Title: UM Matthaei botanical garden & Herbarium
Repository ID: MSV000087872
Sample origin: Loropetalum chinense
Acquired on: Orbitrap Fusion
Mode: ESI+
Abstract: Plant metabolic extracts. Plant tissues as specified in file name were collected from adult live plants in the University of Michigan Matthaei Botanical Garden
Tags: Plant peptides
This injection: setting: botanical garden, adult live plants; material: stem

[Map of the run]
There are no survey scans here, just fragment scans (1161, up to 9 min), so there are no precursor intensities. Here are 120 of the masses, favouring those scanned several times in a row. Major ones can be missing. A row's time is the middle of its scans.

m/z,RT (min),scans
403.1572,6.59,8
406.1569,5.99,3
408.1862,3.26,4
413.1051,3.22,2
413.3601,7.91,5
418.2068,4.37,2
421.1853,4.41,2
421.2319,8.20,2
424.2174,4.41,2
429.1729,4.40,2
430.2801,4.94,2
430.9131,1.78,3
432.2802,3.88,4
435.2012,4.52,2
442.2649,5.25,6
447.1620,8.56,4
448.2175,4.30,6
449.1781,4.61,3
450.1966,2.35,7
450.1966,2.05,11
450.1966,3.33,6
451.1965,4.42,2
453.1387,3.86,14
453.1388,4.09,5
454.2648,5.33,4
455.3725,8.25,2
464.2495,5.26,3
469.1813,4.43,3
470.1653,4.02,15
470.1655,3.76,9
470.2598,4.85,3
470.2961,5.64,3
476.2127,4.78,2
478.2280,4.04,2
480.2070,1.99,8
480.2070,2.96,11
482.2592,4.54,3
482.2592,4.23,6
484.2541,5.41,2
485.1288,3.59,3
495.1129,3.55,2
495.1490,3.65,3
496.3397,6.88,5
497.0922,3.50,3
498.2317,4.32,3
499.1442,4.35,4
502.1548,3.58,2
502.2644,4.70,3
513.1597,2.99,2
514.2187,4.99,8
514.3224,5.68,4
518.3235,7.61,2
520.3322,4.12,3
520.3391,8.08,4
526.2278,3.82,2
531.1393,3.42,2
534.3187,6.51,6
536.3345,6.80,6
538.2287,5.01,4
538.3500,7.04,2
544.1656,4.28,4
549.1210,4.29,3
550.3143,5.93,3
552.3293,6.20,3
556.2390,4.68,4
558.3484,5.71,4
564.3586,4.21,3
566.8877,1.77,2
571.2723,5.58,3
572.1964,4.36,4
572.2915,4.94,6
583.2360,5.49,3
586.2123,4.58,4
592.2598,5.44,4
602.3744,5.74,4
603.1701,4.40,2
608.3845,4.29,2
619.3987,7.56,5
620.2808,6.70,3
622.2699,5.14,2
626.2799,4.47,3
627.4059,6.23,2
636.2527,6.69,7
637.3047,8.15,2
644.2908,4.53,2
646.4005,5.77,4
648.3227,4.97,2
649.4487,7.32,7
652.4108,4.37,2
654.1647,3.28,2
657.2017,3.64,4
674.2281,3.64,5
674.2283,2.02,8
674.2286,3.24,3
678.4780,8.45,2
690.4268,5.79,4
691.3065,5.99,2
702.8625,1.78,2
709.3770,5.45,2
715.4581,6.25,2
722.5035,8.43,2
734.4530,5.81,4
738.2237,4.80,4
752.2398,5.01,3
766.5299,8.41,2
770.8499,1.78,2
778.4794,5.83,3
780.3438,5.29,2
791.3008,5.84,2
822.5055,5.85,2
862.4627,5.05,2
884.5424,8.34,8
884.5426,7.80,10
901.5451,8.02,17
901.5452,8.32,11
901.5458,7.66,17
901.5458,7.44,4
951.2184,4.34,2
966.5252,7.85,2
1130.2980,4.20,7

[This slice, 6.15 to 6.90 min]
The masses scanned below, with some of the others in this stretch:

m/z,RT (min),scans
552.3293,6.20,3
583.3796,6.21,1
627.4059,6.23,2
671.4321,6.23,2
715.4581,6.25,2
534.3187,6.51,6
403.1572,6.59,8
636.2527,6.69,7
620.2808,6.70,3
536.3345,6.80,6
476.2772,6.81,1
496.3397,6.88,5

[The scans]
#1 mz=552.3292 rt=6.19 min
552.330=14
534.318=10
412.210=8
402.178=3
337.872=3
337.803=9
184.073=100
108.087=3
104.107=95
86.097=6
Tentatively the lipid LPC 18:2;O2 (C26H50NO9P, [M+H]+).
Peak formulas, by exact mass:
  552.330: C26H51NO9P+ (precursor)
  534.318: C26H49NO8P+ loss of H2O
  412.210: C17H35NO8P+
  184.073: C5H15NO4P+
  104.107: C5H14NO+
  86.097: C5H12N+

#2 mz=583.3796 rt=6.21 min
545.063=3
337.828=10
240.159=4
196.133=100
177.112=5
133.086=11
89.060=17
Small ions: 133.086 C6H13O3+, 89.060 C4H9O2+. Formula candidates: C27H55N2O11+, score 0.20.

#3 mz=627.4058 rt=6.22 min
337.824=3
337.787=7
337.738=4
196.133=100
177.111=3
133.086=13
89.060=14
Best ion formula, uncertain: C29H59N2O12+. Another ion of the same compound would help confirm this.
Peak formulas, by exact mass:
  196.133: C11H18NO2+
  133.086: C6H13O3+
  89.060: C4H9O2+

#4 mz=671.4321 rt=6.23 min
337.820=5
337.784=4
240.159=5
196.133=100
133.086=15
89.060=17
Small ions: 133.086 C6H13O3+, 89.060 C4H9O2+. Formula candidates: C31H63N2O13+, score 0.22.

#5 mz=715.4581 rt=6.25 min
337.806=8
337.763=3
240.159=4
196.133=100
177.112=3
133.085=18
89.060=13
Best ion formula, uncertain: C33H67N2O14+. Another ion of the same compound would help confirm this.
Peak formulas, by exact mass:
  240.159: C13H22NO3+
  196.133: C11H18NO2+
  133.085: C6H13O3+
  89.060: C4H9O2+

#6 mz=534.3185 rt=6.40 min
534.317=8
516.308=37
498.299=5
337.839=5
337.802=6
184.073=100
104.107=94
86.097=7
Probably PC 18:2, C26H48NO8P, as [M+H]+.
Peak formulas, by exact mass:
  534.317: C26H49NO8P+ (precursor)
  516.308: C26H47NO7P+ loss of H2O
  498.299: C26H45NO6P+ loss of 2 H2O
  184.073: C5H15NO4P+
  104.107: C5H14NO+
  86.097: C5H12N+

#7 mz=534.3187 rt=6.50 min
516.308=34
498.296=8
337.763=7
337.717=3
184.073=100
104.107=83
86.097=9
Probably PC 18:2, C26H48NO8P, as [M+H]+.
Peak formulas, by exact mass:
  516.308: C26H47NO7P+ loss of H2O
  184.073: C5H15NO4P+
  104.107: C5H14NO+
  86.097: C5H12N+

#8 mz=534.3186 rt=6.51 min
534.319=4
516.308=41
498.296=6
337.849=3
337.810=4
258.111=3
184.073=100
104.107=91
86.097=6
Probably PC 18:2, C26H48NO8P, as [M+H]+.
Peak formulas, by exact mass:
  534.319: C26H49NO8P+ (precursor)
  516.308: C26H47NO7P+ loss of H2O
  498.296: C26H45NO6P+ loss of 2 H2O
  184.073: C5H15NO4P+
  104.107: C5H14NO+
  86.097: C5H12N+

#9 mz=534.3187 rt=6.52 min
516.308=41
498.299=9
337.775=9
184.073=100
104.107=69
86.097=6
Probably PC 18:2, C26H48NO8P, as [M+H]+.
Peak formulas, by exact mass:
  516.308: C26H47NO7P+ loss of H2O
  498.299: C26H45NO6P+ loss of 2 H2O
  184.073: C5H15NO4P+
  104.107: C5H14NO+
  86.097: C5H12N+

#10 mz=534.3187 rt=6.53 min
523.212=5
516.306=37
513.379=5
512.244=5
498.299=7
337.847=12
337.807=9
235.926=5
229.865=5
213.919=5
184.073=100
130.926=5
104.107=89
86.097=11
Probably PC 18:2, C26H48NO8P, as [M+H]+. This scan alone may not settle the call.
Peak formulas, by exact mass:
  498.299: C26H45NO6P+ loss of 2 H2O
  184.073: C5H15NO4P+
  104.107: C5H14NO+
  86.097: C5H12N+

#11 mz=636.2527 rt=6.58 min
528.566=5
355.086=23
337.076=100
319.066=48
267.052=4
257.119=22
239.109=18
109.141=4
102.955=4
Unknown.

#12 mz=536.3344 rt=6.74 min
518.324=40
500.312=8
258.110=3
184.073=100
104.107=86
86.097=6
Tentatively the lipid LPC 18:2;O (C26H50NO8P, [M+H]+).
Peak formulas, by exact mass:
  518.324: C26H49NO7P+ loss of H2O
  500.312: C26H47NO6P+ loss of 2 H2O
  184.073: C5H15NO4P+
  104.107: C5H14NO+
  86.097: C5H12N+

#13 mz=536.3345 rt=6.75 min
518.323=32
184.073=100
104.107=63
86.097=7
Tentatively the lipid LPC 18:2;O (C26H50NO8P, [M+H]+).
Peak formulas, by exact mass:
  518.323: C26H49NO7P+ loss of H2O
  184.073: C5H15NO4P+
  104.107: C5H14NO+
  86.097: C5H12N+

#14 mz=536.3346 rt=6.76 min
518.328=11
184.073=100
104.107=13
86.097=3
Tentatively the lipid LPC 18:2;O (C26H50NO8P, [M+H]+).
Peak formulas, by exact mass:
  184.073: C5H15NO4P+
  104.107: C5H14NO+

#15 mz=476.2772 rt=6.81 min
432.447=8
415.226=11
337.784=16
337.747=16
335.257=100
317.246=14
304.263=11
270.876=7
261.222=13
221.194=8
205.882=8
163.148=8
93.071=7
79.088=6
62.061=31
lysophosphatidylethanolamine; LPE 18:3; C23H42NO7P; [M+H]+.
Peak formulas, by exact mass:
  415.226: C21H36O6P+ loss of C2H7NO
  335.257: C21H35O3+
  304.263: C20H34NO+
  261.222: C18H29O+
  163.148: C12H19+
  93.071: C7H9+
  62.061: C2H8NO+

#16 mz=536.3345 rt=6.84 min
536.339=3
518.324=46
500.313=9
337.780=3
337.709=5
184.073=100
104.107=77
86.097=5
Tentatively the lipid LPC 18:2;O (C26H50NO8P, [M+H]+).
Peak formulas, by exact mass:
  536.339: C26H51NO8P+ (precursor)
  518.324: C26H49NO7P+ loss of H2O
  500.313: C26H47NO6P+ loss of 2 H2O
  184.073: C5H15NO4P+
  104.107: C5H14NO+
  86.097: C5H12N+

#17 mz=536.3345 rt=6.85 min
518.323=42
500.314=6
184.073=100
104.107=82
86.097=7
Tentatively the lipid LPC 18:2;O (C26H50NO8P, [M+H]+).
Peak formulas, by exact mass:
  518.323: C26H49NO7P+ loss of H2O
  500.314: C26H47NO6P+ loss of 2 H2O
  184.073: C5H15NO4P+
  104.107: C5H14NO+
  86.097: C5H12N+

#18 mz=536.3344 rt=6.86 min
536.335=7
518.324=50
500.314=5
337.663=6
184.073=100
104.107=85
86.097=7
Tentatively the lipid LPC 18:2;O (C26H50NO8P, [M+H]+).
Peak formulas, by exact mass:
  536.335: C26H51NO8P+ (precursor)
  518.324: C26H49NO7P+ loss of H2O
  500.314: C26H47NO6P+ loss of 2 H2O
  184.073: C5H15NO4P+
  104.107: C5H14NO+
  86.097: C5H12N+

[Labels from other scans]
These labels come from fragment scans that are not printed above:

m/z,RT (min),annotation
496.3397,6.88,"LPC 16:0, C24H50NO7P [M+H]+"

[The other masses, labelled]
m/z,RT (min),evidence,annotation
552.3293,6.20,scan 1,"tentatively LPC 18:2;O2, C26H50NO9P [M+H]+"
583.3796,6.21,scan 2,no label
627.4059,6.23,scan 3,tentatively C29H59N2O12+
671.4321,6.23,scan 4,no label
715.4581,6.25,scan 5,tentatively C33H67N2O14+
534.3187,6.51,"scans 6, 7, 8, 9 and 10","likely PC 18:2, C26H48NO8P [M+H]+"
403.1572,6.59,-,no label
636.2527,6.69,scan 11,no label
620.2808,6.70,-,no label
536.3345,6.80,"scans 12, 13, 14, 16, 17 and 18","tentatively LPC 18:2;O, C26H50NO8P [M+H]+"
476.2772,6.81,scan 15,"LPE 18:3, C23H42NO7P [M+H]+"